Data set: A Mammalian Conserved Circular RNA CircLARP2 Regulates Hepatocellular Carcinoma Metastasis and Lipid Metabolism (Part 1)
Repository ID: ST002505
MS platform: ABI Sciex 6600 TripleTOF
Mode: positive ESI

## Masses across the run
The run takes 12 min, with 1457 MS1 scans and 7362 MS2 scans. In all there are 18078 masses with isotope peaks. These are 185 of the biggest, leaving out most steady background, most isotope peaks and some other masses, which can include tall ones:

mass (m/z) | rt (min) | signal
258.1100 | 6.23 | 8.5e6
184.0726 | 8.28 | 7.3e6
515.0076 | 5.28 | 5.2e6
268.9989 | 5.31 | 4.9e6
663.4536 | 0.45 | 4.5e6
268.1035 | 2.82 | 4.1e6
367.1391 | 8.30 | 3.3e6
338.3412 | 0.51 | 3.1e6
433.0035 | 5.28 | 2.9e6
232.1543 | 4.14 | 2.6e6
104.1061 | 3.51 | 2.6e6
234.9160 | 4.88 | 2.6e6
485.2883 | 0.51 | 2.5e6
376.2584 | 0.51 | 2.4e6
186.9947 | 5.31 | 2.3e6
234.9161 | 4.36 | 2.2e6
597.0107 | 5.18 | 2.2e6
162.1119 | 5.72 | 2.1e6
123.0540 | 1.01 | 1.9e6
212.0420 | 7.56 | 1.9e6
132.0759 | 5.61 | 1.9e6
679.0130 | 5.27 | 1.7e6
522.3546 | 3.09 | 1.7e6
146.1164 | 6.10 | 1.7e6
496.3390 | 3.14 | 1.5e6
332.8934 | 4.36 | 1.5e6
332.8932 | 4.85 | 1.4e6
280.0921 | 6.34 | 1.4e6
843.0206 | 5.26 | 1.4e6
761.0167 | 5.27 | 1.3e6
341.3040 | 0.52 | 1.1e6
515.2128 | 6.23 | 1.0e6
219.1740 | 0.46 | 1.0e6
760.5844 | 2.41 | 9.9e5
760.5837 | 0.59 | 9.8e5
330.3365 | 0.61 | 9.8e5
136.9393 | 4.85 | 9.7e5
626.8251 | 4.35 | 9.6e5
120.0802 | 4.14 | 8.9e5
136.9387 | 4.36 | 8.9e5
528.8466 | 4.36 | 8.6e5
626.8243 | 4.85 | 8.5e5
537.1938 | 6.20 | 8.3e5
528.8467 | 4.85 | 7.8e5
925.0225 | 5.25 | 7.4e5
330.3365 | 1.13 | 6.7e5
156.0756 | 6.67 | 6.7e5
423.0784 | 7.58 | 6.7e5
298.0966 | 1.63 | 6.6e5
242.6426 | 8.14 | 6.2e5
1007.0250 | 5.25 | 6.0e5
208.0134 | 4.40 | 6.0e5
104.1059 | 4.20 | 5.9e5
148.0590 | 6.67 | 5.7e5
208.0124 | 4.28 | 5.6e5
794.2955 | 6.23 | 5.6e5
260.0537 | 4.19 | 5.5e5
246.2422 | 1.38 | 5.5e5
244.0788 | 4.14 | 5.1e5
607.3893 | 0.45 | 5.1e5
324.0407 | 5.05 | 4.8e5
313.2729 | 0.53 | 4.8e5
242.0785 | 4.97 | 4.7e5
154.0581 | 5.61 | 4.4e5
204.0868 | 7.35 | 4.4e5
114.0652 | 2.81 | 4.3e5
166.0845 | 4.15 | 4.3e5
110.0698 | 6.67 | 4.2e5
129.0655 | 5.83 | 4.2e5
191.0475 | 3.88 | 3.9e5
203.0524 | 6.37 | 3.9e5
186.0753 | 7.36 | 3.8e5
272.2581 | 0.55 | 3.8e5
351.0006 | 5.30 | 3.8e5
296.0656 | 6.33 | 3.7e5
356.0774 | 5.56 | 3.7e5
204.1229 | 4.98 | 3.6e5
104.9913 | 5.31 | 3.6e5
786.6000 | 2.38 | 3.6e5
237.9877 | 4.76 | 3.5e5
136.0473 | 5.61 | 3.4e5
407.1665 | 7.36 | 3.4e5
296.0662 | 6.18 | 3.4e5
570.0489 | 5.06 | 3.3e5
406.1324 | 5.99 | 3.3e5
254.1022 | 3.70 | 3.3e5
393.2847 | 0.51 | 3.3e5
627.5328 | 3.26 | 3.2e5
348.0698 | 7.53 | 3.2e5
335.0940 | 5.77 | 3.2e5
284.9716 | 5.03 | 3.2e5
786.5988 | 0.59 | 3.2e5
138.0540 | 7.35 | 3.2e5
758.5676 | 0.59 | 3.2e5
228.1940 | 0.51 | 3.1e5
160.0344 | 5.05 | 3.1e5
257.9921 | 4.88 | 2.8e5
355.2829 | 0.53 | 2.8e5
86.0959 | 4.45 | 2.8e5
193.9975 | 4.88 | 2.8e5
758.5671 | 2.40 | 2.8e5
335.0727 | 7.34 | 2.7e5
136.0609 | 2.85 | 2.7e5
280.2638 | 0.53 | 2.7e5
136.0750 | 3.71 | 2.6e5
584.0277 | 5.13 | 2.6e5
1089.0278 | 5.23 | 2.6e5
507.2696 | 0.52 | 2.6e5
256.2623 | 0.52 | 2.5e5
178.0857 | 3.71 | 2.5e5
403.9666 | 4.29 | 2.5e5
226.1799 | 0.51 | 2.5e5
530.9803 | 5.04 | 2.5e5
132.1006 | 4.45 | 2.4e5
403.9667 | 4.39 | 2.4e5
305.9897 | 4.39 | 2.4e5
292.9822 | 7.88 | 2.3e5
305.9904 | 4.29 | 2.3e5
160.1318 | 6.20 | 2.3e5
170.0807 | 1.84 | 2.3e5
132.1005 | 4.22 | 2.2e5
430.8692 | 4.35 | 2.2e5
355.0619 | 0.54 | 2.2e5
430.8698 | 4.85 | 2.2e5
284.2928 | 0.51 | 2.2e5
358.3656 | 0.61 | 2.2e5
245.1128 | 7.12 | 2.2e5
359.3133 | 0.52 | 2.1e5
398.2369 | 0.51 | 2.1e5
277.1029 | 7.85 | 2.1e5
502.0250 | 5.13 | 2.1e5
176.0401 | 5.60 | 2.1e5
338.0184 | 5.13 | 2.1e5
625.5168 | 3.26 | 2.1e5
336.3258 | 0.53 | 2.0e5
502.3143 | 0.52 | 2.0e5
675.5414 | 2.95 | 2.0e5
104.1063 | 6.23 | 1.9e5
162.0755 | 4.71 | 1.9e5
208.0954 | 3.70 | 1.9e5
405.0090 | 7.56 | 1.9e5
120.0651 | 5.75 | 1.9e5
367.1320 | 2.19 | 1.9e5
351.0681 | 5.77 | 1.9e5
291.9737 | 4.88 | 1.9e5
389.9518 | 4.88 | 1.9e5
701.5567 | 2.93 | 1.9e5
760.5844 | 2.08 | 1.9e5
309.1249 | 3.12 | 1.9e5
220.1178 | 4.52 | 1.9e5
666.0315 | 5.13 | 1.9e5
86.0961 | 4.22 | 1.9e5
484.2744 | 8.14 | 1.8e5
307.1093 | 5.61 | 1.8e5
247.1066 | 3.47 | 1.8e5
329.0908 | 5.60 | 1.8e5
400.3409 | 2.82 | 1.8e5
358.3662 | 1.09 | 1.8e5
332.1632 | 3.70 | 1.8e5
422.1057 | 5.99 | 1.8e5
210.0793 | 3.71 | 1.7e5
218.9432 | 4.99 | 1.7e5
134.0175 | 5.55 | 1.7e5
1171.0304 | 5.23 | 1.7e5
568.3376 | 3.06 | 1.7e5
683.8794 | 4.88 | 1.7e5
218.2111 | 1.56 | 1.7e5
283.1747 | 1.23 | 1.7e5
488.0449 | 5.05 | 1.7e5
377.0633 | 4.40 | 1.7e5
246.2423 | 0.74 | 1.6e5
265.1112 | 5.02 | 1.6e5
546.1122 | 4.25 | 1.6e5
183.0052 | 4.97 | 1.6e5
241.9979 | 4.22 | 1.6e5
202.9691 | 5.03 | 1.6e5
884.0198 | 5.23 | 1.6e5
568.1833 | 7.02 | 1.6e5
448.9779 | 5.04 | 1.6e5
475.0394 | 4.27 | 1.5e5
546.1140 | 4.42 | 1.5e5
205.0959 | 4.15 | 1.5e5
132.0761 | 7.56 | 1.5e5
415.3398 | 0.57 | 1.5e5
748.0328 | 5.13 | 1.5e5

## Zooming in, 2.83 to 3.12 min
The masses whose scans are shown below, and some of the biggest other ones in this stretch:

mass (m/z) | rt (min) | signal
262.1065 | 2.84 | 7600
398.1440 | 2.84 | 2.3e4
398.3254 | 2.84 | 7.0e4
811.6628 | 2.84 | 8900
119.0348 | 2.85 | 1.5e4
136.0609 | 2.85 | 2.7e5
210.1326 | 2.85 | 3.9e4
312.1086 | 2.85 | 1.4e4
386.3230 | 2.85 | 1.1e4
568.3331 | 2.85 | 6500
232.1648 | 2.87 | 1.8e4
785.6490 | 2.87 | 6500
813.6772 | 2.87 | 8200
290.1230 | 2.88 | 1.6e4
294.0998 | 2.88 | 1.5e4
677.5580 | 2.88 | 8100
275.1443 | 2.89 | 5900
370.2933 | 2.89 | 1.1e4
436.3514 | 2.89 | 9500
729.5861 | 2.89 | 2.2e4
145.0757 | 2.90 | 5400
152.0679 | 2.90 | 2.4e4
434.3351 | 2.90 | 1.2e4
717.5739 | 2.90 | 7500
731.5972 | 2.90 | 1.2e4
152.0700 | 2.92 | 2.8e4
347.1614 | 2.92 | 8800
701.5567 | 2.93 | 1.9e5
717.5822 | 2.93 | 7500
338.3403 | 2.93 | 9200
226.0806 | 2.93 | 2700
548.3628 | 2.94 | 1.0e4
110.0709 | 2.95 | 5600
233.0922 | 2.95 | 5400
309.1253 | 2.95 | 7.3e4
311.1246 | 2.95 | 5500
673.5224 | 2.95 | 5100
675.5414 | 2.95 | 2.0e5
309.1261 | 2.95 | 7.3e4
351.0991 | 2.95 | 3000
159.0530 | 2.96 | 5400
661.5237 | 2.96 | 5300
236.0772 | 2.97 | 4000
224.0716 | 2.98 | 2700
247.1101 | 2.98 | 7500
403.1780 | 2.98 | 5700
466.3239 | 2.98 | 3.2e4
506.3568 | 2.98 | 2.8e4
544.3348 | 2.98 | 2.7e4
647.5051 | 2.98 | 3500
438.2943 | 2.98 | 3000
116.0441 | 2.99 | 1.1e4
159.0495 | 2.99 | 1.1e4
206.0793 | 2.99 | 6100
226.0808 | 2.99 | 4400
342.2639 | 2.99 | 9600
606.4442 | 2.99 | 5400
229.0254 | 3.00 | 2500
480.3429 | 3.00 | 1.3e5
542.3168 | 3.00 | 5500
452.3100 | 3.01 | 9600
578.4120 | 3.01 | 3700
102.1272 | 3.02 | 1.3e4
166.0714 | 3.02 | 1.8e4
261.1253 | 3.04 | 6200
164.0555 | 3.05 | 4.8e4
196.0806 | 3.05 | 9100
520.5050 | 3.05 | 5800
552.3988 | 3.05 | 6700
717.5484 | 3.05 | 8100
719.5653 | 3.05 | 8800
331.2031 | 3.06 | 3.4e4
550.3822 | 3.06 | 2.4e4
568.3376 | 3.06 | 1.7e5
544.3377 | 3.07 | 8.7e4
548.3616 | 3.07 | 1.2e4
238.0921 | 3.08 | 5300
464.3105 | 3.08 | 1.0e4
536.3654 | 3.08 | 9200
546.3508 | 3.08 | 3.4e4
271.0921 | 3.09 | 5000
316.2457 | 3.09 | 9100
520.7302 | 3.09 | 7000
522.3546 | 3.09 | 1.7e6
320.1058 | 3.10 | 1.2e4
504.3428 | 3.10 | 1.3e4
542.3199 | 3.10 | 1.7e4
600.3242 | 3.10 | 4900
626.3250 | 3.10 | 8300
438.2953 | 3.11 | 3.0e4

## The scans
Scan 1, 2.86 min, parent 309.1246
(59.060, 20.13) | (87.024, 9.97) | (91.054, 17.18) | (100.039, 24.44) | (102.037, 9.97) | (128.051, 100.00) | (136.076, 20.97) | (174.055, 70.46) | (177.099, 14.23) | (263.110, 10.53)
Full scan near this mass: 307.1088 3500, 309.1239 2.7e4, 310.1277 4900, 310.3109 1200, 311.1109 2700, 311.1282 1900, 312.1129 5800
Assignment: Likely benzylpenilloic acid, CC1(C)SC(CNC(=O)Cc2ccccc2)NC1C(=O)O (C15H20N2O3S, [M+H]+). Likely class: Carboxylic acids and derivatives.
Candidates for C15H20N2O3S [M+H]+, with the chance of each:
benzylpenilloic acid, CC1(C)SC(CNC(=O)Cc2ccccc2)NC1C(=O)O (76%)
other (24%)
Peaks:
m/z 59.060 C2H7N2+
m/z 91.054 C7H7+ benzyl/tropylium
m/z 100.039 C4H6NO2+
m/z 102.037 C4H8NS+
m/z 128.051 C9H6N+
m/z 136.076 C8H10NO+ from *NC(=O)Cc1ccccc1
m/z 174.055 C10H8NO2+

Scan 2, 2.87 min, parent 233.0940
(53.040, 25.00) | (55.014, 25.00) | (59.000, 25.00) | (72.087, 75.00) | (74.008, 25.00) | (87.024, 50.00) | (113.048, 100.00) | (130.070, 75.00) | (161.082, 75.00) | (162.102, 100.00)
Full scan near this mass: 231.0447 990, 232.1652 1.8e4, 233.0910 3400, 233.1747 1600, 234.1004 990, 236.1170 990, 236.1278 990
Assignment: Composition C9H17N2O3S+; not identified further. This scan alone may not settle the call.

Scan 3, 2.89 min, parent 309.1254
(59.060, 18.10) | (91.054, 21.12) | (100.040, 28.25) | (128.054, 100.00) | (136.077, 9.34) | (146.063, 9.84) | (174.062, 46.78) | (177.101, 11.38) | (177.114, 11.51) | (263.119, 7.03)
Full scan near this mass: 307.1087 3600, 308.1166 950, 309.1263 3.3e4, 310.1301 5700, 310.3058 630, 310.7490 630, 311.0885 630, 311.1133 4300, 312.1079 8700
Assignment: Likely benzylpenilloic acid, CC1(C)SC(CNC(=O)Cc2ccccc2)NC1C(=O)O (C15H20N2O3S, [M+H]+). Likely class: Carboxylic acids and derivatives.
Candidates for C15H20N2O3S [M+H]+, with the chance of each:
benzylpenilloic acid, CC1(C)SC(CNC(=O)Cc2ccccc2)NC1C(=O)O (76%)
other (24%)
Peaks:
m/z 59.060 C2H7N2+
m/z 91.054 C7H7+ benzyl/tropylium
m/z 100.040 C4H6NO2+
m/z 128.054 C6H10NS+
m/z 136.077 C5H14NOS+
m/z 146.063 C6H12NOS+
m/z 177.101 C10H13N2O+
m/z 263.119 C14H19N2OS+ loss of CH2O2

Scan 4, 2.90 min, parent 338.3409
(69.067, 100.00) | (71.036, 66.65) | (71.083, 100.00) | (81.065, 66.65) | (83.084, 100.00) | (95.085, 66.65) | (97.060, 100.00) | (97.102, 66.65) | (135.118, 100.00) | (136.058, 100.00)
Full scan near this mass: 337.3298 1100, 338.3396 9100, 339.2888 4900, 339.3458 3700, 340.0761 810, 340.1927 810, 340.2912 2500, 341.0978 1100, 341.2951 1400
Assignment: Composition C22H44NO+; not identified further. Much of the strong signal is not assigned to this ion.

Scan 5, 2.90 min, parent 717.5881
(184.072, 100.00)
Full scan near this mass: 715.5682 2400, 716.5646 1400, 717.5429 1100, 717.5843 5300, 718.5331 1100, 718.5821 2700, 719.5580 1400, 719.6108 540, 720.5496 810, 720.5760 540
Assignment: Level 3: SM 35:1;O2 | C40H81N2O6P | [M+H]+.
Peaks:
m/z 184.072 C5H15NO4P+

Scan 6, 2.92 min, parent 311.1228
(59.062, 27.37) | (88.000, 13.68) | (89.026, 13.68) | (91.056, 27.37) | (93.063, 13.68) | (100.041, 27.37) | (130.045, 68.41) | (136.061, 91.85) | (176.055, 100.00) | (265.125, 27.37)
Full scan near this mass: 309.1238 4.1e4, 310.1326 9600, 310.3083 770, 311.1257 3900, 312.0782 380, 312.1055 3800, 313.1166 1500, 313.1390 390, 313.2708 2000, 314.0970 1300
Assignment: Ion formula probably C15H21N2O3S+. The selected precursor is its M+2 isotope peak.

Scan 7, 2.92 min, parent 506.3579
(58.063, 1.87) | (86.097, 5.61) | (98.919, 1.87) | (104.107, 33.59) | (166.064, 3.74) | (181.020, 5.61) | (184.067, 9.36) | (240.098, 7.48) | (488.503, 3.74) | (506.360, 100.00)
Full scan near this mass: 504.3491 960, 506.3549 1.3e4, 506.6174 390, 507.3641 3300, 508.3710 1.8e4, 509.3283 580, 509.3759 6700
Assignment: Probably LPC O-18:2, C26H52NO6P, as [M+H]+. This scan alone may not settle the call.
Peaks:
m/z 86.097 C5H12N+
m/z 104.107 C5H14NO+
m/z 240.098 C8H19NO5P+
m/z 506.360 precursor

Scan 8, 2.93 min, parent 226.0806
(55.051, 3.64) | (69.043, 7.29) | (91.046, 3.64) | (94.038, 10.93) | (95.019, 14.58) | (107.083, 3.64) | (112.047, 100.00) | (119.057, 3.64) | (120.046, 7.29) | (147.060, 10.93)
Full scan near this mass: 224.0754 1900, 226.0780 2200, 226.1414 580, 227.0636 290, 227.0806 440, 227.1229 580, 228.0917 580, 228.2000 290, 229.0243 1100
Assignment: Composition C9H12N3O4+; not identified further. This scan alone may not settle the call.

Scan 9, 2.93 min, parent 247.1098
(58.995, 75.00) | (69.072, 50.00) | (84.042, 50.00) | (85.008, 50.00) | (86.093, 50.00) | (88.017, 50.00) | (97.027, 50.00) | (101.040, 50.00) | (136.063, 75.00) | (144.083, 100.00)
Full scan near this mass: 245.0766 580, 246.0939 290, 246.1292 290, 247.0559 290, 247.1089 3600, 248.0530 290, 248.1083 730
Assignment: Ion formula probably C13H15N2O3+. Another ion of the same compound would help confirm this. Much of the strong signal is not assigned to this ion.

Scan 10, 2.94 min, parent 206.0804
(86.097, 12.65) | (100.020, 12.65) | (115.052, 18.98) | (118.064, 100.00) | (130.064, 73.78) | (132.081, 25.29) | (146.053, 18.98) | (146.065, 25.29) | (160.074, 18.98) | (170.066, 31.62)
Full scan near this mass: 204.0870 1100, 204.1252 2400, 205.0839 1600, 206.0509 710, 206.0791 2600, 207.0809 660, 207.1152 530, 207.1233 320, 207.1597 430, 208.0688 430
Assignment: Likely Indolelactic acid, O=C(O)C(O)Cc1c[nH]c2ccccc12 (C11H11NO3, [M+H]+). Likely class: Indoles and derivatives.
Candidates for C11H11NO3 [M+H]+, with the chance of each:
Indolelactic acid, O=C(O)C(O)Cc1c[nH]c2ccccc12 (86%)
other (14%)
Peaks:
m/z 118.064 C8H8N+ from *c1c[nH]c2ccccc12
m/z 130.064 C9H8N+ indolylmethyl (quinolinium)
m/z 132.081 C9H10N+ from *Cc1c[nH]c2ccccc12
m/z 160.074 C10H10NO+ loss of CH2O2

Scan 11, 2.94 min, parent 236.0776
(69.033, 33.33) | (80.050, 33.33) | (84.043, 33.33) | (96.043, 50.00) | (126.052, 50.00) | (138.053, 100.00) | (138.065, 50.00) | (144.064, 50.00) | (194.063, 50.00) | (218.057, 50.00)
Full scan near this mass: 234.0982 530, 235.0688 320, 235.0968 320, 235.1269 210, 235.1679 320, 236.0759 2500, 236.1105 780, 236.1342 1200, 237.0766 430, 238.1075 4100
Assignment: Unassigned.

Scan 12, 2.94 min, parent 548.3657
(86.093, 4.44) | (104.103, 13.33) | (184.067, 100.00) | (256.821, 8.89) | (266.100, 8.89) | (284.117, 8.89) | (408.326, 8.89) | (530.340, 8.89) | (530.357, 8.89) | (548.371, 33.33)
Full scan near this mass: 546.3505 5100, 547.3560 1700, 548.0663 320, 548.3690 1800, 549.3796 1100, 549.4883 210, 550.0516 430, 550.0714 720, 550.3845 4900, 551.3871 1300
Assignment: Ion formula probably C28H55NO7P+. This scan alone may not settle the call. Much of the strong signal is not assigned to this ion.

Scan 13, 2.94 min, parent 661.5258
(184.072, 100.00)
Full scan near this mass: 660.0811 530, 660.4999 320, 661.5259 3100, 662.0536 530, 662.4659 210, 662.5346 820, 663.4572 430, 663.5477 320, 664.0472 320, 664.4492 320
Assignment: Likely formula C36H73N2O6P ([M+H]+, ion C36H74N2O6P+). This scan alone may not settle the call.
Peaks:
m/z 184.072 C5H15NO4P+

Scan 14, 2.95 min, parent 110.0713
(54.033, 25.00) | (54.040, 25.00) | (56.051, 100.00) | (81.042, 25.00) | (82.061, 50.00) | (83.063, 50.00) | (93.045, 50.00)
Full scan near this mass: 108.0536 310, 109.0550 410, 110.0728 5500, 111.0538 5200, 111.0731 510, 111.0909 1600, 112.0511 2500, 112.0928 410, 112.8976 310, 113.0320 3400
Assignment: Ion formula probably C5H8N3+. May be an in-source fragment.
Peaks:
m/z 54.033 C3H4N+ loss of C2H4N2
m/z 56.051 C3H6N+ loss of C2H2N2
m/z 93.045 C5H5N2+ loss of NH3

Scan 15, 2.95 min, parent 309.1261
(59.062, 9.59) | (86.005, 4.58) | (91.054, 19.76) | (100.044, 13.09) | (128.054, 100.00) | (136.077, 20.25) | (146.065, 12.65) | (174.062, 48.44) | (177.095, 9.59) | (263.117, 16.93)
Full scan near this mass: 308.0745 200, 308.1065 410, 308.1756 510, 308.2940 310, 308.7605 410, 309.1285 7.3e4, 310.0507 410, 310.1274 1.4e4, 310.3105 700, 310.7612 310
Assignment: Likely benzylpenilloic acid, CC1(C)SC(CNC(=O)Cc2ccccc2)NC1C(=O)O (C15H20N2O3S, [M+H]+). Likely class: Carboxylic acids and derivatives.
Candidates for C15H20N2O3S [M+H]+, with the chance of each:
benzylpenilloic acid, CC1(C)SC(CNC(=O)Cc2ccccc2)NC1C(=O)O (76%)
other (24%)
Peaks:
m/z 86.005 C3H4NS+
m/z 91.054 C7H7+ benzyl/tropylium
m/z 128.054 C6H10NS+
m/z 136.077 C8H10NO+ from *NC(=O)Cc1ccccc1
m/z 146.065 C6H12NOS+
m/z 177.095 C8H17O2S+

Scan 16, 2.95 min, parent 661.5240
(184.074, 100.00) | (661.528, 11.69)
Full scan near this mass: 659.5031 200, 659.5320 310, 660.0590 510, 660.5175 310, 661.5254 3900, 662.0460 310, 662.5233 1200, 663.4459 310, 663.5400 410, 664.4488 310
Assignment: [M+H]+ of SM 31:1;O2, C36H73N2O6P (rule-based lipid annotation).

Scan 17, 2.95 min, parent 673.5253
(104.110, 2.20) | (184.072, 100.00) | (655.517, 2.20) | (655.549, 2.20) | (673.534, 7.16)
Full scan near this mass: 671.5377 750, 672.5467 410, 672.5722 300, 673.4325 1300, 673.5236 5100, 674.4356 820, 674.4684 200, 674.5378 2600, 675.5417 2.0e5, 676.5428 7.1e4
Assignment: [M+H]+ of SM 32:2;O2, C37H73N2O6P (rule-based lipid annotation).
Peaks:
m/z 184.072 C5H15NO4P+
m/z 673.534 precursor

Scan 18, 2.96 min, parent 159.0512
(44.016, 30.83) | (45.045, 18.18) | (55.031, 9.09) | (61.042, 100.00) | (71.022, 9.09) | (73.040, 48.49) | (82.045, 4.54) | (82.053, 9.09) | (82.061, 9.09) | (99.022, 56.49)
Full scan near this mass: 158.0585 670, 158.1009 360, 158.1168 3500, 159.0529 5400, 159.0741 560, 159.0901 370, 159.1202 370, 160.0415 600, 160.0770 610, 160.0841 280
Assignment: Composition C4H7N4O3+; not identified further. This scan alone may not settle the call. Much of the strong signal is not assigned to this ion.

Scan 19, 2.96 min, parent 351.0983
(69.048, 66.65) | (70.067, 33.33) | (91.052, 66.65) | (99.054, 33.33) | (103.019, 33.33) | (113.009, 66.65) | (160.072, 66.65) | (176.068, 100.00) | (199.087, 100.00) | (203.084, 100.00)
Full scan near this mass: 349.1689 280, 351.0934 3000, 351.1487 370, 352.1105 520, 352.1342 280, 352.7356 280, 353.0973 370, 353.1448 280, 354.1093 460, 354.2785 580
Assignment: [M+H]+ of C16H18N2O5S; a weak lead is CC1(C)C(C(=O)O)N2C(=O)C(NC(=O)Cc3ccccc3)C2S1=O or something close to it.
Peaks:
m/z 99.054 C4H7N2O+
m/z 199.087 C12H11N2O+
m/z 203.084 C8H15N2O2S+

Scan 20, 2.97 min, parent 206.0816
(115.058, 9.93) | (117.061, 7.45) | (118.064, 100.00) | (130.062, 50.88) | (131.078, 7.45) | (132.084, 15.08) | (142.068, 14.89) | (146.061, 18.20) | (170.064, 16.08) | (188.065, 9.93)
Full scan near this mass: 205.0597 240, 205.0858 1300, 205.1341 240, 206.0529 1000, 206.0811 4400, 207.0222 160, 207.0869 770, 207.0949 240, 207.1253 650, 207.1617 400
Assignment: Neutral formula C11H11NO3 ([M+H]+); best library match Indolelactic acid, SMILES O=C(O)C(O)Cc1c[nH]c2ccccc12. (Organoheterocyclic compounds / Indoles and derivatives).
Peaks:
m/z 118.064 C8H8N+ from *c1c[nH]c2ccccc12
m/z 146.061 C9H8NO+ loss of C2H4O2

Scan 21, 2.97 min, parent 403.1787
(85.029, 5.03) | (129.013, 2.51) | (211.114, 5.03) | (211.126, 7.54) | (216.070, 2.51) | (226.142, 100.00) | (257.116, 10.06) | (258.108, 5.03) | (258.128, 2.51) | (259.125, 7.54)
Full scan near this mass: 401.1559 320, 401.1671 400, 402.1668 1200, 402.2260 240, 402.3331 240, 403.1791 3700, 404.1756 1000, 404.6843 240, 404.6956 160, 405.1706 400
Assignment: Tentative formulas, best first: C20H27N4O3S+ 0.21. By mass alone: 85.029 C4H5O2+.

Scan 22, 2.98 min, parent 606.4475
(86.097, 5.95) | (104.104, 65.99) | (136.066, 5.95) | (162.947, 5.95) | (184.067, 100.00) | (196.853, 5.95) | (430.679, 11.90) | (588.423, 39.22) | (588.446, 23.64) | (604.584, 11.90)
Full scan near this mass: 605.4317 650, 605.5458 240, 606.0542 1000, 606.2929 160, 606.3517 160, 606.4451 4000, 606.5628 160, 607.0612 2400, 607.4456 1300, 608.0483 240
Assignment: Composition C32H65NO7P+; not identified further. This scan alone may not settle the call. Much of the strong signal is not assigned to this ion.

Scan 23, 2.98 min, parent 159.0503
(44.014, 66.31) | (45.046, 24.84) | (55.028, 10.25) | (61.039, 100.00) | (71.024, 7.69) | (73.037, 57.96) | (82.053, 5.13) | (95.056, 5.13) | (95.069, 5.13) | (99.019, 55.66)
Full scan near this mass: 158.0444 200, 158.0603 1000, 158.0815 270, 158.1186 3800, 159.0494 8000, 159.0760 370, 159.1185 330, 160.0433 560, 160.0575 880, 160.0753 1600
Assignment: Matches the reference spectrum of Allantoin. Formula C4H6N4O3, ion [M+H]+, structure NC(=O)NC1NC(=O)NC1=O. Class: Organoheterocyclic compounds > Azoles.
Peaks:
m/z 44.014 CH2NO+
m/z 71.024 C2H3N2O+ loss of C2H4N2O2
m/z 99.019 C3H3N2O2+ loss of CH4N2O

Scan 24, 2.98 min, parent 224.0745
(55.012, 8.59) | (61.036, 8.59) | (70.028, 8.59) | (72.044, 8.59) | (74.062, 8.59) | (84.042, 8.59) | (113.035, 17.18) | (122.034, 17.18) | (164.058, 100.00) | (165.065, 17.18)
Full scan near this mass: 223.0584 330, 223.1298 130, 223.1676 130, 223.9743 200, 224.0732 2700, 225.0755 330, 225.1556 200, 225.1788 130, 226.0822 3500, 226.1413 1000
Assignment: By mass alone: 74.062 C3H8NO+, 72.044 C3H6NO+, 70.028 C3H4NO+.

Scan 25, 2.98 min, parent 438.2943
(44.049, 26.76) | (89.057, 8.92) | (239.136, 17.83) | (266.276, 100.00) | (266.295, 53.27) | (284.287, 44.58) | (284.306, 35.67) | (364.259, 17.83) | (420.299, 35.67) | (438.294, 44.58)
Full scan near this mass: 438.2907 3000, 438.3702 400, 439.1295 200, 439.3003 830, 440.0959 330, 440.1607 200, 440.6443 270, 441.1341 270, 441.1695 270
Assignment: Composition C21H45NO6P+; not identified further. This scan alone may not settle the call.

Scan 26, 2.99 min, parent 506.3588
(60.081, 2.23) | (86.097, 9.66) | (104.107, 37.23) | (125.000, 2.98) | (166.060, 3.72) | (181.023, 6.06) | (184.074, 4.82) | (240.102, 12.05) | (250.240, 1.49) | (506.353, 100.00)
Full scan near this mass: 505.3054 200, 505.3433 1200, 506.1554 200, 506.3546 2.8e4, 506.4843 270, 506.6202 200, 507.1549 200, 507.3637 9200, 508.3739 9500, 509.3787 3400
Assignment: [M+H]+ of C26H52NO6P. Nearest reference: LPC O-18:2; the fit is partial. Class: ether lysophosphatidylcholine.
Peaks:
m/z 86.097 C5H12N+
m/z 104.107 C5H14NO+
m/z 125.000 C2H6O4P+

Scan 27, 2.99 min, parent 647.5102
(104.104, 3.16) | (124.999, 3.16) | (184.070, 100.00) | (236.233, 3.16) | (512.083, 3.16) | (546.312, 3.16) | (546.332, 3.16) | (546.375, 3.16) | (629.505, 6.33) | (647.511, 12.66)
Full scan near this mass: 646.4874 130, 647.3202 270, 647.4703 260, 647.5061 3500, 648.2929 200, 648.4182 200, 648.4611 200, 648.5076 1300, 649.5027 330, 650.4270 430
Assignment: Ion formula probably C35H72N2O6P+.

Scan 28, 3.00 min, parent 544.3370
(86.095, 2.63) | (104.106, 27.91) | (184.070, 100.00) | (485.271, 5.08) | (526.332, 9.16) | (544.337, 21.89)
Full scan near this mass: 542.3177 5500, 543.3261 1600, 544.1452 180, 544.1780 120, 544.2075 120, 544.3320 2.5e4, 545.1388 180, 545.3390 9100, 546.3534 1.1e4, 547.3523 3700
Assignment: Composition C28H51NO7P+; not identified further. This scan alone may not settle the call.

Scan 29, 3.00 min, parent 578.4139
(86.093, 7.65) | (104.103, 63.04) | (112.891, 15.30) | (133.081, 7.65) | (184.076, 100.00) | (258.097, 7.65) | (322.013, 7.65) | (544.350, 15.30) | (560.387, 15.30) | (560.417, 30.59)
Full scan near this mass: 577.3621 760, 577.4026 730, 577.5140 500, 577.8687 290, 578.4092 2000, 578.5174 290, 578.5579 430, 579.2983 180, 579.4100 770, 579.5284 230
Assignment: Ion formula probably C30H61NO7P+. This scan alone may not settle the call.

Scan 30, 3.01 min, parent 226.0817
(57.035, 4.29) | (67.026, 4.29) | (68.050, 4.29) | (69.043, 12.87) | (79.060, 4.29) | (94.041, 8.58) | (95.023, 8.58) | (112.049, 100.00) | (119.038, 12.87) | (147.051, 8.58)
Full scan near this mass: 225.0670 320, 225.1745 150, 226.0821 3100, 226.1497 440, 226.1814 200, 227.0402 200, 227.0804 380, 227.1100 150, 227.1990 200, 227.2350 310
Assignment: Ion formula probably C9H12N3O4+.

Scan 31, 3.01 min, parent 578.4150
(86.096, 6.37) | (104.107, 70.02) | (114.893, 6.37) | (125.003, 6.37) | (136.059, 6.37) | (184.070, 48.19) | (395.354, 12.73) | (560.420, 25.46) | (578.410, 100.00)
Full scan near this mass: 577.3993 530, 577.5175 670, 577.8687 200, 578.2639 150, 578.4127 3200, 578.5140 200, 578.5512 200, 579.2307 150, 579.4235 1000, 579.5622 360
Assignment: By mass alone: 104.107 C5H14NO+, 86.096 C5H12N+.

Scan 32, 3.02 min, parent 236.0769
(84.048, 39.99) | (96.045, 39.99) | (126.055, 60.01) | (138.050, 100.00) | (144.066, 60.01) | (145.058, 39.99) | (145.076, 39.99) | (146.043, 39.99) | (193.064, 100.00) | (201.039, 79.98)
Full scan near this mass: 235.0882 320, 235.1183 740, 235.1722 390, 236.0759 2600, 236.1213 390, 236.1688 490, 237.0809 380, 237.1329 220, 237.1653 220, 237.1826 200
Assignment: Ion formula probably C9H10N5O3+. This spectrum alone may not be enough to confirm it.

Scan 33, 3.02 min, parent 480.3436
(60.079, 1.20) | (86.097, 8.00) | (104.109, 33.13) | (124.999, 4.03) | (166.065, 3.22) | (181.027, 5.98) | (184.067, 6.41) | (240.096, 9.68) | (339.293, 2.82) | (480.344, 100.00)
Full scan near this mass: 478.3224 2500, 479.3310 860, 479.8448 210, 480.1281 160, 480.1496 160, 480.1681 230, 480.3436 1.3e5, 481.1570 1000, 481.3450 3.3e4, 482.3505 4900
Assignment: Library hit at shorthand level: LPC O-16:1 | C24H50NO6P | [M+H]+. Belongs to ether lysophosphatidylcholine.
Peaks:
m/z 86.097 C5H12N+
m/z 124.999 C2H6O4P+
m/z 480.344 precursor

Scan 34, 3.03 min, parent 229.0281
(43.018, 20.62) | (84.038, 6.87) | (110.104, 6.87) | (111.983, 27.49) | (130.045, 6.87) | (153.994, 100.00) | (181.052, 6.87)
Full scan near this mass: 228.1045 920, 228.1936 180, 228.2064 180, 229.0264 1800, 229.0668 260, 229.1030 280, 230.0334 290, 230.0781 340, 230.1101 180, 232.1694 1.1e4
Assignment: Composition C8H9N2O4S+; not identified further. This scan alone may not settle the call. Much of the strong signal is not assigned to this ion.

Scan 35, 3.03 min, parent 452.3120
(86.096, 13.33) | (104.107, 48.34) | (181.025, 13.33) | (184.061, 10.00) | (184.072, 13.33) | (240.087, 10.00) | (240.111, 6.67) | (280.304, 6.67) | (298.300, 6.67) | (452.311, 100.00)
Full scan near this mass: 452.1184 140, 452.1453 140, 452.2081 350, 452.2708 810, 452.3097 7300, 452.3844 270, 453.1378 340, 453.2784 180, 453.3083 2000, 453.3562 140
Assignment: Tentatively the lipid LPC O-14:1 (C22H46NO6P, [M+H]+). This scan alone may not settle the call.
Peaks:
m/z 86.096 C5H12N+
m/z 104.107 C5H14NO+
m/z 181.025 C5H10O5P+
m/z 184.072 C5H15NO4P+
m/z 452.311 precursor

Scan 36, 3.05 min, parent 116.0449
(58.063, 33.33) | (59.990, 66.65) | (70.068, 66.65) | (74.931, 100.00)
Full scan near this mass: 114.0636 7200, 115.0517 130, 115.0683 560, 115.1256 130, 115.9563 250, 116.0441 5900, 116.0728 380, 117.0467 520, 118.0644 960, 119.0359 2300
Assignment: Ion formula probably C3H6N3O2+. May be an in-source fragment. Much of the strong signal is not assigned to this ion.

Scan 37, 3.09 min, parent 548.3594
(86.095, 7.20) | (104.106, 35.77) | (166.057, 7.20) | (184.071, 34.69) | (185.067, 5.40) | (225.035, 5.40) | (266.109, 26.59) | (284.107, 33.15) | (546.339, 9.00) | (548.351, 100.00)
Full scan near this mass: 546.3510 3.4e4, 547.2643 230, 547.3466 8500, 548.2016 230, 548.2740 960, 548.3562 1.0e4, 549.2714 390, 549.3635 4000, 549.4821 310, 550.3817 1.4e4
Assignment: Ion formula probably C28H53NO7P+. The selected precursor is its M+2 isotope peak.

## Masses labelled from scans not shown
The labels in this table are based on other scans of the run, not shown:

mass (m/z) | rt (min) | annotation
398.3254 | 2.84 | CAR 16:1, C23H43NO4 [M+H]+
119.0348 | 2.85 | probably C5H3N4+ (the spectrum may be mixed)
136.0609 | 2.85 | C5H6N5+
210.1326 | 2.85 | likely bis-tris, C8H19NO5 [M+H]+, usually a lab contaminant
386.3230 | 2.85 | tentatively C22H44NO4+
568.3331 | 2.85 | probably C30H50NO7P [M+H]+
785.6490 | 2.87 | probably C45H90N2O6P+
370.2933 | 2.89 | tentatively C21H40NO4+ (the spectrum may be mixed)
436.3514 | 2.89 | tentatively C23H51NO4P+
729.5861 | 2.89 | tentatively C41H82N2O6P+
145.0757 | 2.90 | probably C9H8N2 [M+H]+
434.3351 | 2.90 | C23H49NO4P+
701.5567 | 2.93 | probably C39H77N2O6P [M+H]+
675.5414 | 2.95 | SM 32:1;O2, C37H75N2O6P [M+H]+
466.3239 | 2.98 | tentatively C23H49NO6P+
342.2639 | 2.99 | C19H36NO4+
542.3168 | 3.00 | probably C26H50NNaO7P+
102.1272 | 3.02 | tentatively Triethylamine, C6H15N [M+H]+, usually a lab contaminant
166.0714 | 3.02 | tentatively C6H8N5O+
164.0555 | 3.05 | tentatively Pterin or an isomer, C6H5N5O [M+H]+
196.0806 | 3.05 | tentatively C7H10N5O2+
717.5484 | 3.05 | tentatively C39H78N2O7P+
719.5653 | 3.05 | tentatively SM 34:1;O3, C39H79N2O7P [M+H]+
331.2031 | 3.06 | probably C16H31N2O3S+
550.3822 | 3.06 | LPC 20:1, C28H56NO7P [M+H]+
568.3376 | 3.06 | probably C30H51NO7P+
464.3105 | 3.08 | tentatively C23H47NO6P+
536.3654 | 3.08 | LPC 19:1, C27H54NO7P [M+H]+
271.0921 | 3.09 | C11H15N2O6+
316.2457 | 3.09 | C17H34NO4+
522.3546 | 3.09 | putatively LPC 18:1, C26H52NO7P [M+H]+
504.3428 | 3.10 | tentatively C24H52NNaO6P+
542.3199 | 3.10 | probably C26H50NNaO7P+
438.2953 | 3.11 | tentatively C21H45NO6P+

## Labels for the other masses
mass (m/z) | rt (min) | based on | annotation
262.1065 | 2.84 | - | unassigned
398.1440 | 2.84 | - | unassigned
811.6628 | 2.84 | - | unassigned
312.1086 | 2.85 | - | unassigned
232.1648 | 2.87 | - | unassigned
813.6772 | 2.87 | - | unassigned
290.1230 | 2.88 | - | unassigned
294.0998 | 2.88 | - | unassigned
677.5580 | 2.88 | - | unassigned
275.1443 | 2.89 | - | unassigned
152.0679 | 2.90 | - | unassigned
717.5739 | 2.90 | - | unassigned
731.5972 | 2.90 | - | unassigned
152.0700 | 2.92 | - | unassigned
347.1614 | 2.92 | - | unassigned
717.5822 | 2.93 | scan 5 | SM 35:1;O2, C40H81N2O6P [M+H]+
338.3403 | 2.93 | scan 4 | probably C22H44NO+ (the spectrum may be mixed)
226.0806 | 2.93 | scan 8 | probably C9H12N3O4+
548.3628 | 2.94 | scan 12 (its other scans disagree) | tentatively C28H55NO7P+ (the spectrum may be mixed)
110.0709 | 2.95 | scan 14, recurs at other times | tentatively C5H8N3+ (perhaps background, or a peak's tail)
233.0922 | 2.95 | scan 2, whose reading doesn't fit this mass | unassigned
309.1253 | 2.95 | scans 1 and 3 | likely benzylpenilloic acid, C15H20N2O3S [M+H]+
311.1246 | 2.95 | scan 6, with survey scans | probably an isotope peak of 309.1253
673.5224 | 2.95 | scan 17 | SM 32:2;O2, C37H73N2O6P [M+H]+
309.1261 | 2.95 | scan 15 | likely benzylpenilloic acid, C15H20N2O3S [M+H]+
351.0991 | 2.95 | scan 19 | tentatively CC1(C)C(C(=O)O)N2C(=O)C(NC(=O)Cc3ccccc3)C2S1=O or an isomer, C16H18N2O5S [M+H]+
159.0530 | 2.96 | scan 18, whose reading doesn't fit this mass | unassigned
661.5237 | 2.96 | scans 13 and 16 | SM 31:1;O2, C36H73N2O6P [M+H]+
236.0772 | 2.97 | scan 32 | tentatively C9H10N5O3+
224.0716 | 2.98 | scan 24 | unassigned
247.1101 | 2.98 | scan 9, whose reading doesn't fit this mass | unassigned
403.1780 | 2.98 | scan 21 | unassigned
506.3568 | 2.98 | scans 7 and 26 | likely LPC O-18:2, C26H52NO6P [M+H]+
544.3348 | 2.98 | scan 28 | probably C28H51NO7P+
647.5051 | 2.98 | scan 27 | tentatively C35H72N2O6P+
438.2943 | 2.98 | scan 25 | probably C21H45NO6P+
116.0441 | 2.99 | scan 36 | tentatively C3H6N3O2+ (the spectrum may be mixed)
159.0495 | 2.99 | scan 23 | putatively Allantoin, C4H6N4O3 [M+H]+
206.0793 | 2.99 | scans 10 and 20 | likely Indolelactic acid, C11H11NO3 [M+H]+
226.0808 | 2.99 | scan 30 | tentatively C9H12N3O4+
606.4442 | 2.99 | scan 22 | probably C32H65NO7P+ (the spectrum may be mixed)
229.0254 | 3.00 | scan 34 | probably C8H9N2O4S+ (the spectrum may be mixed)
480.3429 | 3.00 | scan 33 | putatively LPC O-16:1, C24H50NO6P [M+H]+
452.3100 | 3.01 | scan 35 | tentatively LPC O-14:1, C22H46NO6P [M+H]+
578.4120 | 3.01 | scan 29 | tentatively C30H61NO7P+
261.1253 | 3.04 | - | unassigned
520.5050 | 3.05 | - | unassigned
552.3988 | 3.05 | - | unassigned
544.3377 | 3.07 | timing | probably [M+Na]+ of the molecule that gives 522.3546 (putatively LPC 18:1)
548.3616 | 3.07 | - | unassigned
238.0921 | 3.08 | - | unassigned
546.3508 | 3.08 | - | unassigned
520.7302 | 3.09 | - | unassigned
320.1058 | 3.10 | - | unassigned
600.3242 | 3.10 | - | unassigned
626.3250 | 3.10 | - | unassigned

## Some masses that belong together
- At 3.09 min, 2 masses probably come from one molecule, putatively LPC 18:1 (C26H52NO7P): 522.3546 [M+H]+ and 544.3377 [M+Na]+.